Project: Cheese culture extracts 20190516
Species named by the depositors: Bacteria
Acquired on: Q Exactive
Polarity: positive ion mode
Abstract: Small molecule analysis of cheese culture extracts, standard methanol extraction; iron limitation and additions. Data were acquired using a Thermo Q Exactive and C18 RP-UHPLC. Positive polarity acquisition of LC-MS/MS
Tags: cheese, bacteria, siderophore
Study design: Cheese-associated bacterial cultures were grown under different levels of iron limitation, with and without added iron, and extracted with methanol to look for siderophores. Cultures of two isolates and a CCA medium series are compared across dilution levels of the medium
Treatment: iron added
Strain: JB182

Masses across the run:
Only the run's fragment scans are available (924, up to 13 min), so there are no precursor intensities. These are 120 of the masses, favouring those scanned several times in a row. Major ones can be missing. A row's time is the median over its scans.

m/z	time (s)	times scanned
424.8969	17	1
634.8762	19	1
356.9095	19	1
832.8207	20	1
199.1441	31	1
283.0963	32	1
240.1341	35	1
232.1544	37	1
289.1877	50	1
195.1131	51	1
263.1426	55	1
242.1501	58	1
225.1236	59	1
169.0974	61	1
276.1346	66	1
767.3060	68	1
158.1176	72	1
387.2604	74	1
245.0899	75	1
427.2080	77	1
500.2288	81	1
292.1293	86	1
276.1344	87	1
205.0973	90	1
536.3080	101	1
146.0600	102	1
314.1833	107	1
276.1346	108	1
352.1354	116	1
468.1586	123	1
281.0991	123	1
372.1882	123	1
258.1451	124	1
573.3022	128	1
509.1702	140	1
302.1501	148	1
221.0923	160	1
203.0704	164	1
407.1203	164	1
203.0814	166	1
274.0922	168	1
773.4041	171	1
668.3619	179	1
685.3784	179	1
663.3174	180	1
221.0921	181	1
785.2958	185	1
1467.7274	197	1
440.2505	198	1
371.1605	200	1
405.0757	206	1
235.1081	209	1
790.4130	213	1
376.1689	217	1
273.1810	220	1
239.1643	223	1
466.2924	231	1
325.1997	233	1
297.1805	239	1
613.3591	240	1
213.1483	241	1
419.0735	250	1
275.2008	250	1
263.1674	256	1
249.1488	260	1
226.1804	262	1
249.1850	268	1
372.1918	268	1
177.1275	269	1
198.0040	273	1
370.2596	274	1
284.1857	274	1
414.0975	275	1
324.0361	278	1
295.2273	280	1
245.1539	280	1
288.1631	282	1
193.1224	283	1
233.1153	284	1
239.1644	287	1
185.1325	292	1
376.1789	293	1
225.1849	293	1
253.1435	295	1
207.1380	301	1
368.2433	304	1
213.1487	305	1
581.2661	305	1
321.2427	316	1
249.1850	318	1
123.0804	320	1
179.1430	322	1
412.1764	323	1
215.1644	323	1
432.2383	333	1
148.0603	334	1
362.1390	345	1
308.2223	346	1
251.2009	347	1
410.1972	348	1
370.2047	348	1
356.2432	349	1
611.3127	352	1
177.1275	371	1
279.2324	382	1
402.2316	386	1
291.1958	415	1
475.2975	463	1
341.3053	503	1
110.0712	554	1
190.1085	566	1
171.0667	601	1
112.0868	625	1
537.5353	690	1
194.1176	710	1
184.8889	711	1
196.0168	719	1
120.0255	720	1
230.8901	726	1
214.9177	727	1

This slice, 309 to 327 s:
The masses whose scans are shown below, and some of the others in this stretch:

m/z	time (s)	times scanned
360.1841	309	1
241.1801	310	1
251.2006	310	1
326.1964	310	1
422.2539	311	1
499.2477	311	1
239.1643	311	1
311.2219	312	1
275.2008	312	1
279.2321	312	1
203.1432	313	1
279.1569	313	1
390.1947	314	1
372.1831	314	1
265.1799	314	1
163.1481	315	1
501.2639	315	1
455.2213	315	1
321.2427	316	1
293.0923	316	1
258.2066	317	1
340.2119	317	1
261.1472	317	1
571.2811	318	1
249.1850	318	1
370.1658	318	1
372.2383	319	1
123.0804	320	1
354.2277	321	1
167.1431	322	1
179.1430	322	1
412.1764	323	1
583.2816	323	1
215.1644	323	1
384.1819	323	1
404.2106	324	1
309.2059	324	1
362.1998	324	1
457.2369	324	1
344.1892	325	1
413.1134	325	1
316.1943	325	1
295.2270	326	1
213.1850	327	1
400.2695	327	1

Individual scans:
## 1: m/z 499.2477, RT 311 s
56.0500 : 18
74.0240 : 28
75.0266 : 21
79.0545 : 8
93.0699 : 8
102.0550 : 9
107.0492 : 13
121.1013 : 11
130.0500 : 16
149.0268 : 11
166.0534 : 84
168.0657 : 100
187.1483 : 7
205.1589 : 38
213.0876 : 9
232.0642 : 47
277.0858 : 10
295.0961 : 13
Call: Tentative formulas, best first: C24H39N2O7S+ 0.86. Assuming C24H39N2O7S+: assigned ions: 295.0961 C10H19N2O6S+, 277.0858 C10H17N2O5S+, 232.0642 C9H14NO4S+, 213.0876 C9H13N2O4+, 205.1589 C14H21O+, 187.1483 C14H19+, 168.0657 C8H10NO3+, 166.0534 C5H12NO3S+, 149.0268 C5H9O3S+, 130.0500 C5H8NO3+, 121.1013 C9H13+, 107.0492 C7H7O+, 102.0550 C4H8NO2+, 93.0699 C7H9+, 79.0545 C6H7+, 75.0266 C3H7S+, 74.0240 C2H4NO2+, 56.0500 C3H6N+.

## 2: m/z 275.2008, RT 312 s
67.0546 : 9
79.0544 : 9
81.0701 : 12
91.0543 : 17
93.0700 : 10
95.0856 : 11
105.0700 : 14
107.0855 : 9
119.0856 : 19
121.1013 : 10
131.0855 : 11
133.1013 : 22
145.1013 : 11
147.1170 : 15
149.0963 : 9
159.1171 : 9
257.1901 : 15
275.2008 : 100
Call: Composition C18H27O2+; not identified further. Estimated probability 1.00. Likely class: Fatty Acyls.
Fragment ions:
m/z 67.0546 C5H7+
m/z 79.0544 C6H7+ loss of C12H20O2
m/z 81.0701 C6H9+ loss of C12H18O2
m/z 91.0543 C7H7+ loss of C11H20O2
m/z 93.0700 C7H9+ loss of C11H18O2
m/z 95.0856 C7H11+ loss of C11H16O2
m/z 105.0700 C8H9+ loss of C10H18O2
m/z 107.0855 C8H11+ loss of C10H16O2
m/z 119.0856 C9H11+ loss of C9H16O2
m/z 121.1013 C9H13+ loss of C9H14O2
m/z 131.0855 C10H11+ loss of C8H16O2
m/z 133.1013 C10H13+ loss of C8H14O2
m/z 145.1013 C11H13+ loss of C7H14O2
m/z 147.1170 C11H15+ loss of C7H12O2
m/z 149.0963 C10H13O+ loss of C8H14O
m/z 159.1171 C12H15+ loss of C6H12O2
m/z 257.1901 C18H25O+ loss of H2O
m/z 275.2008 C18H27O2+ (precursor)

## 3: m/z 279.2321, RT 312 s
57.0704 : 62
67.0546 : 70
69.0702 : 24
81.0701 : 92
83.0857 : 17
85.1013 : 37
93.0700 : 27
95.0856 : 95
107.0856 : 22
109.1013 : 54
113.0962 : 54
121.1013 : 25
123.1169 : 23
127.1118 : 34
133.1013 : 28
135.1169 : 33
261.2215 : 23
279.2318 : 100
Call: FA 18:2;O, C18H32O3, [M+H-H2O]+ (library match). The places of the oxygens and of any double bond are not determined. Belongs to fatty acid.
Fragment ions:
m/z 57.0704 C4H9+
m/z 67.0546 C5H7+
m/z 69.0702 C5H9+
m/z 81.0701 C6H9+ loss of C12H22O2
m/z 83.0857 C6H11+ loss of C12H20O2
m/z 85.1013 C6H13+ loss of C12H18O2
m/z 93.0700 C7H9+ loss of C11H22O2
m/z 95.0856 C7H11+ loss of C11H20O2
m/z 107.0856 C8H11+ loss of C10H20O2
m/z 109.1013 C8H13+ loss of C10H18O2
m/z 113.0962 C7H13O+ loss of C11H18O
m/z 121.1013 C9H13+ loss of C9H18O2
m/z 123.1169 C9H15+ loss of C9H16O2
m/z 133.1013 C10H13+ loss of C8H18O2
m/z 135.1169 C10H15+ loss of C8H16O2
m/z 261.2215 C18H29O+ loss of H2O
m/z 279.2318 C18H31O2+ (precursor)

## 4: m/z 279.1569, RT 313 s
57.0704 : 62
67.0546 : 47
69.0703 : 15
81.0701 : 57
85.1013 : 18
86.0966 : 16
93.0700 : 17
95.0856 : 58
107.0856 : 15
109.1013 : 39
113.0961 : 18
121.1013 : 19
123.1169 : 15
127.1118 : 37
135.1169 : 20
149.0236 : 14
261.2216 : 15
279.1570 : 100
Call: Small ions: 135.1169 C10H15+, 127.1118 C8H15O+, 123.1169 C9H15+, 121.1013 C9H13+, 113.0961 C7H13O+, 109.1013 C8H13+, 107.0856 C8H11+, 95.0856 C7H11+, 93.0700 C7H9+, 86.0966 C5H12N+, 85.1013 C6H13+, 81.0701 C6H9+, 69.0703 C5H9+, 67.0546 C5H7+, 57.0704 C4H9+.

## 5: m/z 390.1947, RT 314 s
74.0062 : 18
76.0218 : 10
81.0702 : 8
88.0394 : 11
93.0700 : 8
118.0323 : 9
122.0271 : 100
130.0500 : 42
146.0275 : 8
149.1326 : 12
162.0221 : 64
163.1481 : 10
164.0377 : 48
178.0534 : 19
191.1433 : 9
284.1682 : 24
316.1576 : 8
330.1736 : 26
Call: Likely formula C18H31NO6S ([M+H]+, ion C18H32NO6S+). Estimated probability 0.91. Likely class: Carboxylic acids and derivatives.
Fragment ions:
m/z 74.0062 C2H4NS+
m/z 76.0218 C2H6NS+
m/z 81.0702 C6H9+
m/z 88.0394 C3H6NO2+
m/z 93.0700 C7H9+
m/z 118.0323 C4H8NOS+
m/z 122.0271 C3H8NO2S+
m/z 130.0500 C5H8NO3+
m/z 146.0275 C5H8NO2S+
m/z 149.1326 C11H17+
m/z 162.0221 C5H8NO3S+
m/z 163.1481 C12H19+
m/z 164.0377 C5H10NO3S+
m/z 178.0534 C6H12NO3S+
m/z 191.1433 C13H19O+ loss of C5H13NO5S
m/z 284.1682 C15H26NO2S+ loss of C3H6O4
m/z 316.1576 C15H26NO4S+ loss of C3H6O2
m/z 330.1736 C16H28NO4S+ loss of C2H4O2

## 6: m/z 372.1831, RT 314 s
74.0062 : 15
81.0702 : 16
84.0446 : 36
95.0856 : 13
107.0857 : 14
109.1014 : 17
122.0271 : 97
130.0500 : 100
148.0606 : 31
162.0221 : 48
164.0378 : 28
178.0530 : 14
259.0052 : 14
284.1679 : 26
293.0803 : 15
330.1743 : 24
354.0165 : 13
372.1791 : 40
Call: Comes out with scan 5, and together they fit one molecule, C18H31NO6S, as [M+H]+ there and [M+H-H2O]+ here. So this ion is probably C18H30NO5S+.
Fragment ions:
m/z 74.0062 C2H4NS+
m/z 81.0702 C6H9+
m/z 84.0446 C4H6NO+
m/z 95.0856 C7H11+
m/z 107.0857 C8H11+
m/z 109.1014 C8H13+
m/z 122.0271 C3H8NO2S+
m/z 130.0500 C5H8NO3+
m/z 148.0606 C5H10NO4+
m/z 162.0221 C5H8NO3S+
m/z 164.0378 C5H10NO3S+
m/z 178.0530 C6H12NO3S+ loss of C12H18O2
m/z 284.1679 C15H26NO2S+ loss of C3H4O3
m/z 330.1743 C16H28NO4S+ loss of C2H2O

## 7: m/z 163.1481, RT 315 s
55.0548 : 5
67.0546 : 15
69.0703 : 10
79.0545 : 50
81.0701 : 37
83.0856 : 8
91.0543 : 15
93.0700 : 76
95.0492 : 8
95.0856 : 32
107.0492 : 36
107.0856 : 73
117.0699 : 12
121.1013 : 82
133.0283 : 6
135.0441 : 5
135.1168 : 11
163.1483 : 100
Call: Composition C12H19+; not identified further. Estimated probability 1.00.
Fragment ions:
m/z 55.0548 C4H7+ loss of C8H12
m/z 67.0546 C5H7+ loss of C7H12
m/z 69.0703 C5H9+ loss of C7H10
m/z 79.0545 C6H7+ loss of C6H12
m/z 81.0701 C6H9+ loss of C6H10
m/z 83.0856 C6H11+ loss of C6H8
m/z 91.0543 C7H7+ loss of C5H12
m/z 93.0700 C7H9+ loss of C5H10
m/z 95.0856 C7H11+ loss of C5H8
m/z 107.0856 C8H11+ loss of C4H8
m/z 121.1013 C9H13+ loss of C3H6
m/z 135.1168 C10H15+ loss of C2H4
m/z 163.1483 C12H19+ (precursor)

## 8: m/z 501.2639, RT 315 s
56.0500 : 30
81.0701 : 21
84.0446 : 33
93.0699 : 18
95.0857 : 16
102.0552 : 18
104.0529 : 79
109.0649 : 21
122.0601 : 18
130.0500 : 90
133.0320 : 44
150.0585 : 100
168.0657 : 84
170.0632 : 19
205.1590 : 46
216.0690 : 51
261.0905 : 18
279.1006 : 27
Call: Small ions: 168.0657 C8H10NO3+, 130.0500 C5H8NO3+, 122.0601 C7H8NO+, 109.0649 C7H9O+, 102.0552 C4H8NO2+, 95.0857 C7H11+, 93.0699 C7H9+, 84.0446 C4H6NO+, 81.0701 C6H9+, 56.0500 C3H6N+. Tentative formulas, best first: C24H41N2O7S+ 0.14.

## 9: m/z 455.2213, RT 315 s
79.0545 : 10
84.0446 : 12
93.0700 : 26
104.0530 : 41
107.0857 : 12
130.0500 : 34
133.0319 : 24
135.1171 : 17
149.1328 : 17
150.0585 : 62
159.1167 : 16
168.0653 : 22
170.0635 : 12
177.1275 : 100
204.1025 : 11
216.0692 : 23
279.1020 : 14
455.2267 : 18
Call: Tentative formulas, best first: C22H35N2O6S+ 0.67. Assuming C22H35N2O6S+: fragments: 279.1020 C10H19N2O5S+, 216.0692 C9H14NO3S+, 204.1025 C12H14NO2+, 177.1275 C12H17O+, 170.0635 C8H12NOS+, 168.0653 C8H10NO3+, 159.1167 C12H15+, 150.0585 C5H12NO2S+, 149.1328 C11H17+, 135.1171 C10H15+, 133.0319 C5H9O2S+, 130.0500 C5H8NO3+, 107.0857 C8H11+, 104.0530 C4H10NS+, 93.0700 C7H9+, 84.0446 C4H6NO+, 79.0545 C6H7+.

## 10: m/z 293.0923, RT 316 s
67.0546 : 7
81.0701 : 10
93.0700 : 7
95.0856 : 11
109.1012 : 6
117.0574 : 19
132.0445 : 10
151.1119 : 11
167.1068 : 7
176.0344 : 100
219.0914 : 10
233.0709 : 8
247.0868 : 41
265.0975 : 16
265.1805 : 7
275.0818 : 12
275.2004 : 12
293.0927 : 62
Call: Likely formula C17H12N2O3 ([M+H]+, ion C17H13N2O3+). Estimated probability 0.91.
Fragment ions:
m/z 67.0546 C5H7+
m/z 117.0574 C8H7N+•
m/z 132.0445 C8H6NO+ loss of C9H7NO2
m/z 176.0344 C9H6NO3+ loss of C8H7N
m/z 219.0914 C15H11N2+ loss of C2H2O3
m/z 233.0709 C15H9N2O+ loss of C2H4O2
m/z 247.0868 C16H11N2O+ loss of CH2O2
m/z 265.0975 C16H13N2O2+ loss of CO
m/z 275.0818 C17H11N2O2+ loss of H2O
m/z 293.0927 C17H13N2O3+ (precursor)

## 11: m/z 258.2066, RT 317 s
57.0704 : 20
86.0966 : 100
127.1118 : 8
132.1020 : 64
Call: Level 2: Leu-C8:0 | C14H27NO3 | [M+H]+ | O=C(O)C(CC(C)C)NC(=O)CCCCCCC Regioisomers cannot be ruled out by MS2.
Fragment ions:
m/z 57.0704 C4H9+
m/z 86.0966 C5H12N+ loss of C9H16O3
m/z 127.1118 C8H15O+ loss of C6H13NO2
m/z 132.1020 C6H14NO2+ loss of C8H14O

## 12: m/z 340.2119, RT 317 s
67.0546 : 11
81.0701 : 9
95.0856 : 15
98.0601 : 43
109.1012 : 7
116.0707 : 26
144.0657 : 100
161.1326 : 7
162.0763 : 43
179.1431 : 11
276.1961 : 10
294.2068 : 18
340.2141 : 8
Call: Likely formula C18H29NO5 ([M+H]+, ion C18H30NO5+). Estimated probability 0.92.
Fragment ions:
m/z 67.0546 C5H7+
m/z 81.0701 C6H9+
m/z 95.0856 C7H11+
m/z 98.0601 C5H8NO+
m/z 109.1012 C8H13+
m/z 116.0707 C5H10NO2+
m/z 144.0657 C6H10NO3+ loss of C12H20O2
m/z 161.1326 C12H17+ loss of C6H13NO5
m/z 162.0763 C6H12NO4+ loss of C12H18O
m/z 179.1431 C12H19O+ loss of C6H11NO4
m/z 276.1961 C17H26NO2+ loss of CH2O2 + H2O
m/z 294.2068 C17H28NO3+ loss of CH2O2
m/z 340.2141 C18H30NO5+ (precursor)

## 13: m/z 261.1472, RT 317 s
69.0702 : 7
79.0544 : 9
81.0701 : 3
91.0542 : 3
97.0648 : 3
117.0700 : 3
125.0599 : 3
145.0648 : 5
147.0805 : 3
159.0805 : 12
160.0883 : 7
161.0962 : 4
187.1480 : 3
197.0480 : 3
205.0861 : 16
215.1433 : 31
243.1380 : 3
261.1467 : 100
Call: Ion formula probably C14H22NaO3+. Another ion of the same compound would help confirm this.

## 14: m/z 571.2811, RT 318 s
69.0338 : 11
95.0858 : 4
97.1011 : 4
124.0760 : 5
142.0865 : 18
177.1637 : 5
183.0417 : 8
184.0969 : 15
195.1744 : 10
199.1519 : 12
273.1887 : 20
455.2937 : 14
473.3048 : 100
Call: Mass differences fit H3PO4 to 473.3048. Small ions: 142.0865 C7H12NO2+, 124.0760 C7H10NO+, 69.0338 C4H5O+.

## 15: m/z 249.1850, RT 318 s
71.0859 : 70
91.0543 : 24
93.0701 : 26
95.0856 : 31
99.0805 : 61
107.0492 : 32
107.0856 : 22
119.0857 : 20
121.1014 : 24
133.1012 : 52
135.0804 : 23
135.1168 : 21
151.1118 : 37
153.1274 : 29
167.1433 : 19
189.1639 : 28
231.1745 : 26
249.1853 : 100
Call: Composition C16H25O2+; not identified further. Estimated probability 0.99.
Fragment ions:
m/z 71.0859 C5H11+ loss of C11H14O2
m/z 91.0543 C7H7+ loss of C9H18O2
m/z 93.0701 C7H9+ loss of C9H16O2
m/z 95.0856 C7H11+ loss of C9H14O2
m/z 99.0805 C6H11O+ loss of C10H14O
m/z 107.0492 C7H7O+ loss of C9H18O
m/z 107.0856 C8H11+ loss of C8H14O2
m/z 119.0857 C9H11+ loss of C7H14O2
m/z 121.1014 C9H13+ loss of C7H12O2
m/z 133.1012 C10H13+ loss of C6H12O2
m/z 135.0804 C9H11O+ loss of C7H14O
m/z 135.1168 C10H15+ loss of C6H10O2
m/z 151.1118 C10H15O+ loss of C6H10O
m/z 153.1274 C10H17O+ loss of C6H8O
m/z 167.1433 C11H19O+ loss of C5H6O
m/z 189.1639 C14H21+ loss of C2H4O2
m/z 231.1745 C16H23O+ loss of H2O
m/z 249.1853 C16H25O2+ (precursor)

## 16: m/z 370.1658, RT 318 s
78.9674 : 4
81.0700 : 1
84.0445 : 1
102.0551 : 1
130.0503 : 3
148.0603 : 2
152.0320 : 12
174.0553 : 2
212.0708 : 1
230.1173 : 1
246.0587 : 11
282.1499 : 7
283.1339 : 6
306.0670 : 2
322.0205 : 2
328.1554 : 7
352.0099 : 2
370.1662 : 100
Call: Mass differences fit C2H2O to 328.1554. Small ions: 130.0503 C5H8NO3+, 102.0551 C4H8NO2+, 84.0445 C4H6NO+, 81.0700 C6H9+.

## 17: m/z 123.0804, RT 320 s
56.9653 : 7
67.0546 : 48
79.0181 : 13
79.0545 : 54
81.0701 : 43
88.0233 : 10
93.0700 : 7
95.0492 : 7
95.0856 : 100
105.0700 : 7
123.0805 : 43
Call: Composition C8H11O+; not identified further. Estimated probability 1.00.
Fragment ions:
m/z 67.0546 C5H7+ loss of C3H4O
m/z 79.0181 C5H3O+ loss of C3H8
m/z 79.0545 C6H7+ loss of C2H4O
m/z 81.0701 C6H9+ loss of C2H2O
m/z 93.0700 C7H9+ loss of CH2O
m/z 95.0492 C6H7O+ loss of C2H4
m/z 95.0856 C7H11+ loss of CO
m/z 105.0700 C8H9+ loss of H2O
m/z 123.0805 C8H11O+ (precursor)

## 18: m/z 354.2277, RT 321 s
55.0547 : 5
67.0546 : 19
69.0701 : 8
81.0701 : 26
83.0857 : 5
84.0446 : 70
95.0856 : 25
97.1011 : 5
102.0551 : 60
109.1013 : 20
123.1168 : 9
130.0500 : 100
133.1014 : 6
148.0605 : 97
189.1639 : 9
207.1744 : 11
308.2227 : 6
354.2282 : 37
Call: Level 3: related to the [M+H-H2O]+ ion of 3-hydroxylauroyl glutamic acid, CCCCCCCCCC(O)CC(=O)NC(CCC(=O)O)C(=O)O, with +C2H2 (+26.0157 Da). Ion formula C19H32NO5+. Suggests C2H2 more (two carbons and a double bond).
Fragment ions:
m/z 55.0547 C4H7+
m/z 67.0546 C5H7+
m/z 69.0701 C5H9+
m/z 81.0701 C6H9+
m/z 83.0857 C6H11+
m/z 84.0446 C4H6NO+
m/z 95.0856 C7H11+
m/z 97.1011 C7H13+
m/z 102.0551 C4H8NO2+
m/z 109.1013 C8H13+
m/z 123.1168 C9H15+
m/z 130.0500 C5H8NO3+
m/z 133.1014 C10H13+
m/z 148.0605 C5H10NO4+
m/z 189.1639 C14H21+ loss of C5H11NO5
m/z 207.1744 C14H23O+ loss of C5H9NO4
m/z 308.2227 C18H30NO3+ loss of CH2O2
m/z 354.2282 C19H32NO5+ (precursor)

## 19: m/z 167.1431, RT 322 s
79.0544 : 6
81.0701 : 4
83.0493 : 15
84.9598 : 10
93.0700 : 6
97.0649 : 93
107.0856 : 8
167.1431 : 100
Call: Composition C11H19O+; not identified further. This scan alone may not settle the call. Estimated probability 0.97.
Fragment ions:
m/z 79.0544 C6H7+ loss of C5H12O
m/z 81.0701 C6H9+ loss of C5H10O
m/z 83.0493 C5H7O+ loss of C6H12
m/z 93.0700 C7H9+ loss of C4H10O
m/z 97.0649 C6H9O+ loss of C5H10
m/z 107.0856 C8H11+ loss of C3H8O
m/z 167.1431 C11H19O+ (precursor)

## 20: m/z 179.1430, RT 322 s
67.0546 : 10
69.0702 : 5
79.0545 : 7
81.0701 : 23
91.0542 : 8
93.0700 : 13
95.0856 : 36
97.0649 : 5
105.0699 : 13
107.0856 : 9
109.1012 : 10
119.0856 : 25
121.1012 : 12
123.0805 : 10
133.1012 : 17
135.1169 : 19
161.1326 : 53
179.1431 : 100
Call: Composition C12H19O+; not identified further. Estimated probability 1.00.
Fragment ions:
m/z 67.0546 C5H7+ loss of C7H12O
m/z 69.0702 C5H9+ loss of C7H10O
m/z 79.0545 C6H7+ loss of C6H12O
m/z 81.0701 C6H9+ loss of C6H10O
m/z 91.0542 C7H7+ loss of C5H12O
m/z 93.0700 C7H9+ loss of C5H10O
m/z 95.0856 C7H11+ loss of C5H8O
m/z 97.0649 C6H9O+ loss of C6H10
m/z 105.0699 C8H9+ loss of C4H10O
m/z 107.0856 C8H11+ loss of C4H8O
m/z 109.1012 C8H13+ loss of C4H6O
m/z 119.0856 C9H11+ loss of C3H8O
m/z 121.1012 C9H13+ loss of C3H6O
m/z 123.0805 C8H11O+ loss of C4H8
m/z 133.1012 C10H13+ loss of C2H6O
m/z 135.1169 C10H15+ loss of C2H4O
m/z 161.1326 C12H17+ loss of H2O
m/z 179.1431 C12H19O+ (precursor)

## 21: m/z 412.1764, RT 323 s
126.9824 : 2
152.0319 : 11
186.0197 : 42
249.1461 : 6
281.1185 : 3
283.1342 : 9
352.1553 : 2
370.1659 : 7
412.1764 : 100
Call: Likely formula C18H31NO6S ([M+Na]+, ion C18H31NNaO6S+). Estimated probability 0.98.
Fragment ions:
m/z 126.9824 C3H4NaO2S+
m/z 152.0319 C5H7NNaO3+
m/z 249.1461 C13H22NaO3+ loss of C5H9NO3S
m/z 281.1185 C13H22NaO3S+ loss of C5H9NO3
m/z 283.1342 C13H24NaO3S+ loss of C5H7NO3
m/z 352.1553 C16H27NNaO4S+ loss of C2H4O2
m/z 370.1659 C16H29NNaO5S+ loss of C2H2O
m/z 412.1764 C18H31NNaO6S+ (precursor)

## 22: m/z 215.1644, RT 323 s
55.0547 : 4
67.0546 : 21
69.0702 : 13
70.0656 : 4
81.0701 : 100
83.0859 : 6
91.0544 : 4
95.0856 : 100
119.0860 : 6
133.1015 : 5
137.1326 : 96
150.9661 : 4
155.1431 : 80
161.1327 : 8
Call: Likely formula C12H22O3 ([M+H]+, ion C12H23O3+). Estimated probability 0.96.
Fragment ions:
m/z 55.0547 C4H7+ loss of C8H16O3
m/z 67.0546 C5H7+ loss of C7H16O3
m/z 69.0702 C5H9+ loss of C7H14O3
m/z 81.0701 C6H9+ loss of C6H14O3
m/z 83.0859 C6H11+ loss of C6H12O3
m/z 91.0544 C7H7+
m/z 95.0856 C7H11+ loss of C5H12O3
m/z 119.0860 C9H11+
m/z 133.1015 C10H13+
m/z 137.1326 C10H17+ loss of C2H6O3
m/z 155.1431 C10H19O+ loss of C2H4O2
m/z 161.1327 C12H17+ loss of 3 H2O

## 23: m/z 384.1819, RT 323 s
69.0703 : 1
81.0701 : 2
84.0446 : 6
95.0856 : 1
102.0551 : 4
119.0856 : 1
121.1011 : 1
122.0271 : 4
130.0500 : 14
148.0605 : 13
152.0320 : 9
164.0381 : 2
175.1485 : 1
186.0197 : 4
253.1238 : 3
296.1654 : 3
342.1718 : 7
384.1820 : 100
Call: Likely formula C17H31NO5S ([M+Na]+, ion C17H31NNaO5S+). Estimated probability 0.92. Likely class: Carboxylic acids and derivatives. Another ion of the same compound would help confirm this.
Fragment ions:
m/z 69.0703 C5H9+
m/z 81.0701 C6H9+
m/z 84.0446 C4H6NO+
m/z 95.0856 C7H11+
m/z 102.0551 C4H8NO2+
m/z 119.0856 C9H11+
m/z 121.1011 C9H13+
m/z 122.0271 C3H8NO2S+
m/z 130.0500 C5H8NO3+
m/z 148.0605 C5H10NO4+
m/z 152.0320 C5H7NNaO3+
m/z 164.0381 C5H10NO3S+
m/z 175.1485 C13H19+
m/z 186.0197 C5H9NNaO3S+ loss of C12H22O2
m/z 253.1238 C12H22NaO2S+ loss of C5H9NO3
m/z 296.1654 C14H27NNaO2S+ loss of C3H4O3
m/z 342.1718 C15H29NNaO4S+ loss of C2H2O
m/z 384.1820 C17H31NNaO5S+ (precursor)

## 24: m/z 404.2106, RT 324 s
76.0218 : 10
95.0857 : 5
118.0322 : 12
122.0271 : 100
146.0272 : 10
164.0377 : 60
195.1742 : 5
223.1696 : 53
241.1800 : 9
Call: Likely formula C19H33NO6S ([M+H]+, ion C19H34NO6S+). Estimated probability 0.95. Likely class: Carboxylic acids and derivatives.
Fragment ions:
m/z 76.0218 C2H6NS+
m/z 95.0857 C7H11+
m/z 118.0322 C4H8NOS+
m/z 122.0271 C3H8NO2S+
m/z 146.0272 C5H8NO2S+
m/z 164.0377 C5H10NO3S+
m/z 195.1742 C13H23O+
m/z 223.1696 C14H23O2+ loss of C5H11NO4S
m/z 241.1800 C14H25O3+ loss of C5H9NO3S

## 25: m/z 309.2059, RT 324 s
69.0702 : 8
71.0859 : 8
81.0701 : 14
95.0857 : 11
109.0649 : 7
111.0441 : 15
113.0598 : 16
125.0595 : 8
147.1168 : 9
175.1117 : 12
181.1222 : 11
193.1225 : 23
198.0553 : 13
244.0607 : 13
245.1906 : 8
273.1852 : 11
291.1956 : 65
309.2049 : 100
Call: Composition C18H29O4+; not identified further. Estimated probability 0.98.
Fragment ions:
m/z 69.0702 C5H9+
m/z 71.0859 C5H11+
m/z 81.0701 C6H9+
m/z 95.0857 C7H11+
m/z 109.0649 C7H9O+
m/z 111.0441 C6H7O2+ loss of C12H22O2
m/z 113.0598 C6H9O2+ loss of C12H20O2
m/z 125.0595 C7H9O2+ loss of C11H20O2
m/z 147.1168 C11H15+ loss of C7H14O4
m/z 175.1117 C12H15O+ loss of C6H14O3
m/z 181.1222 C11H17O2+ loss of C7H12O2
m/z 193.1225 C12H17O2+ loss of C6H12O2
m/z 245.1906 C17H25O+ loss of CH2O2 + H2O
m/z 273.1852 C18H25O2+ loss of 2 H2O
m/z 291.1956 C18H27O3+ loss of H2O
m/z 309.2049 C18H29O4+ (precursor)

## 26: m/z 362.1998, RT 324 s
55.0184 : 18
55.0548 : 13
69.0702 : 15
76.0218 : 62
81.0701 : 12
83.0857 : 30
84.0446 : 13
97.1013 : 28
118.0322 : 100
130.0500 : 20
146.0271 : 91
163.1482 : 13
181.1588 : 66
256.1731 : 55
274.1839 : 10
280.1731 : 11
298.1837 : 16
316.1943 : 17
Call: Appears at about the same time as scan 23, and together they fit one molecule, C17H31NO5S, as [M+Na]+ there and [M+H]+ here. The ion is then C17H32NO5S+.
Fragment ions:
m/z 55.0184 C3H3O+
m/z 55.0548 C4H7+
m/z 69.0702 C5H9+
m/z 76.0218 C2H6NS+
m/z 81.0701 C6H9+
m/z 83.0857 C6H11+
m/z 84.0446 C4H6NO+
m/z 97.1013 C7H13+
m/z 118.0322 C4H8NOS+
m/z 130.0500 C5H8NO3+
m/z 146.0271 C5H8NO2S+
m/z 163.1482 C12H19+ loss of C5H13NO5S
m/z 181.1588 C12H21O+ loss of C5H11NO4S
m/z 256.1731 C14H26NOS+ loss of C3H6O4
m/z 274.1839 C14H28NO2S+ loss of C3H4O3
m/z 280.1731 C16H26NOS+
m/z 298.1837 C16H28NO2S+ loss of CH2O2 + H2O
m/z 316.1943 C16H30NO3S+ loss of CH2O2
Structure candidates for C17H31NO5S [M+H]+, most likely first:
CCCCCCCCCC(CC(=O)O)SCC(NC(C)=O)C(=O)O (in silico) (0.11)
CCCCCCCCCC(O)CC(=O)SCC(NC(C)=O)C(=O)O (in silico) (0.07)
none of these (0.82)

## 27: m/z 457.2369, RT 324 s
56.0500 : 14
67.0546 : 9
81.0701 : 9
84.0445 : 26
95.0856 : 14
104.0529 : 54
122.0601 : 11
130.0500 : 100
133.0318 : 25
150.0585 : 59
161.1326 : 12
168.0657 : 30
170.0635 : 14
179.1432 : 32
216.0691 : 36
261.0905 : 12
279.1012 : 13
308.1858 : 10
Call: Likely formula C22H36N2O6S ([M+H]+, ion C22H37N2O6S+). Estimated probability 0.89. Likely class: Carboxylic acids and derivatives.
Fragment ions:
m/z 56.0500 C3H6N+
m/z 67.0546 C5H7+
m/z 81.0701 C6H9+
m/z 84.0445 C4H6NO+
m/z 95.0856 C7H11+
m/z 104.0529 C4H10NS+
m/z 122.0601 C7H8NO+
m/z 130.0500 C5H8NO3+
m/z 133.0318 C5H9O2S+
m/z 150.0585 C5H12NO2S+
m/z 161.1326 C12H17+
m/z 168.0657 C8H10NO3+
m/z 170.0635 C8H12NOS+
m/z 179.1432 C12H19O+
m/z 216.0691 C9H14NO3S+
m/z 261.0905 C10H17N2O4S+ loss of C12H20O2
m/z 279.1012 C10H19N2O5S+ loss of C12H18O
m/z 308.1858 C17H26NO4+ loss of C5H11NO2S
Structure candidates for C22H36N2O6S [M+H]+, most likely first:
CCCCCCCC=CC=CC(=O)NC(CCC(=O)NC(CCSC)C(=O)O)C(=O)O (in silico) (0.18)
none of these (0.82)

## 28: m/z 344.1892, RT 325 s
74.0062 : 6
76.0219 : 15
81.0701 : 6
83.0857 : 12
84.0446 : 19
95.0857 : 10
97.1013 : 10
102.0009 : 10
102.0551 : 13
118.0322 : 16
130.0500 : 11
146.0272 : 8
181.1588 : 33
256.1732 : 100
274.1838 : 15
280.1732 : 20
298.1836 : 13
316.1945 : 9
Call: Composition C17H30NO4S+; not identified further. Estimated probability 0.98. Likely class: Carboxylic acids and derivatives.
Fragment ions:
m/z 74.0062 C2H4NS+
m/z 76.0219 C2H6NS+
m/z 81.0701 C6H9+
m/z 83.0857 C6H11+
m/z 84.0446 C4H6NO+
m/z 95.0857 C7H11+
m/z 97.1013 C7H13+
m/z 102.0009 C3H4NOS+
m/z 102.0551 C4H8NO2+
m/z 118.0322 C4H8NOS+
m/z 130.0500 C5H8NO3+
m/z 146.0272 C5H8NO2S+ loss of C12H22O2
m/z 181.1588 C12H21O+ loss of C5H9NO3S
m/z 256.1732 C14H26NOS+ loss of C3H4O3
m/z 274.1838 C14H28NO2S+ loss of C3H2O2
m/z 280.1732 C16H26NOS+ loss of CH2O2 + H2O
m/z 298.1836 C16H28NO2S+ loss of CH2O2
m/z 316.1945 C16H30NO3S+ loss of CO

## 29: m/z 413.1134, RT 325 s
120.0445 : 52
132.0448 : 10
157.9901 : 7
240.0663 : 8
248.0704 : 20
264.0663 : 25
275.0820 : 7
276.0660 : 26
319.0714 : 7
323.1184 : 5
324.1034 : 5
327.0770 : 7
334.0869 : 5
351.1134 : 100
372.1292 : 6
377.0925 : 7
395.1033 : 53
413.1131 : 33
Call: Ion formula probably C24H17N2O5+. Estimated probability 0.84.
Fragment ions:
m/z 120.0445 C7H6NO+
m/z 132.0448 C8H6NO+
m/z 240.0663 C14H10NO3+ loss of C10H7NO2
m/z 248.0704 C16H10NO2+ loss of C8H7NO3
m/z 264.0663 C16H10NO3+ loss of C8H7NO2
m/z 275.0820 C17H11N2O2+ loss of C7H6O3
m/z 276.0660 C17H10NO3+ loss of C7H7NO2
m/z 319.0714 C18H11N2O4+ loss of C6H6O
m/z 323.1184 C22H15N2O+ loss of C2H2O4
m/z 327.0770 C20H11N2O3+ loss of C4H6O2
m/z 334.0869 C23H12NO2+ loss of CH5NO3
m/z 351.1134 C23H15N2O2+ loss of CH2O3
m/z 377.0925 C24H13N2O3+ loss of 2 H2O
m/z 395.1033 C24H15N2O4+ loss of H2O
m/z 413.1131 C24H17N2O5+ (precursor)

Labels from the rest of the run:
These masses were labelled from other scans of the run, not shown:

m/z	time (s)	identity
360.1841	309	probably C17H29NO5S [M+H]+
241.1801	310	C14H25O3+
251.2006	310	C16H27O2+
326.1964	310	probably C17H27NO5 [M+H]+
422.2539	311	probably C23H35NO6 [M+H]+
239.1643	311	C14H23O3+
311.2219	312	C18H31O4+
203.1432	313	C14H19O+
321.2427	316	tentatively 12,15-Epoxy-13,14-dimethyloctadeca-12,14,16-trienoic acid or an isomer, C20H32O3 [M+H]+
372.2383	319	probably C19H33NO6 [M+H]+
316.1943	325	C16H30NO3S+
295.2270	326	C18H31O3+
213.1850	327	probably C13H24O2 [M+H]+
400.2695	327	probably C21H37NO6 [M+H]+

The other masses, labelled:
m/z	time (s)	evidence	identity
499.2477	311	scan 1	unlabelled
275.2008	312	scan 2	C18H27O2+
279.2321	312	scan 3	putatively FA 18:2;O, C18H32O3 [M+H-H2O]+
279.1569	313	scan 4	unlabelled
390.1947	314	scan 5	probably C18H31NO6S [M+H]+
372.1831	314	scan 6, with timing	probably [M+H-H2O]+ of the molecule that gives 390.1947 (C18H31NO6S)
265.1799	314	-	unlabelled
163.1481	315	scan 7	C12H19+
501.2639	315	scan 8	unlabelled
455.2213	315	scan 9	unlabelled
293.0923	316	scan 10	probably C17H12N2O3 [M+H]+
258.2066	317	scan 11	putatively Leu-C8:0 or an isomer, C14H27NO3 [M+H]+
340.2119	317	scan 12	probably C18H29NO5 [M+H]+
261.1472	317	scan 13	tentatively C14H22NaO3+
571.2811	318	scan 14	unlabelled
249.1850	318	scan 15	C16H25O2+
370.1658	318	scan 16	unlabelled
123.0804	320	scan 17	C8H11O+
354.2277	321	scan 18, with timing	probably [M+H-H2O]+ of the molecule that gives 372.2383 (C19H33NO6)
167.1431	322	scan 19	probably C11H19O+
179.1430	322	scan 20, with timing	probably [M+H-2H2O]+ of the molecule that gives 215.1644 (C12H22O3)
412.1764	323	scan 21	probably C18H31NO6S [M+Na]+
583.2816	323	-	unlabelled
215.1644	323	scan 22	probably C12H22O3 [M+H]+
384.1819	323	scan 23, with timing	probably [M+Na]+ of the molecule that gives 362.1998 (C17H31NO5S)
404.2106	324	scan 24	probably C19H33NO6S [M+H]+
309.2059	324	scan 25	C18H29O4+
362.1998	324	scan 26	probably C17H31NO5S [M+H]+
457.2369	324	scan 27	probably C22H36N2O6S [M+H]+
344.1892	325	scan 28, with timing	probably [M+H-H2O]+ of the molecule that gives 362.1998 (C17H31NO5S)
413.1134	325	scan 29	tentatively C24H17N2O5+

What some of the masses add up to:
- At 314 s, 2 masses probably come from one molecule, C18H31NO6S: 390.1947 [M+H]+ and 372.1831 [M+H-H2O]+.
- At 319 s, 2 masses probably come from one molecule, C19H33NO6: 372.2383 [M+H]+ and 354.2277 [M+H-H2O]+.
- At 323 s, 2 masses probably come from one molecule, C12H22O3: 215.1644 [M+H]+ and 179.1430 [M+H-2H2O]+.
- At 324 s, 3 masses probably come from one molecule, C17H31NO5S: 362.1998 [M+H]+, 384.1819 [M+Na]+ and 344.1892 [M+H-H2O]+.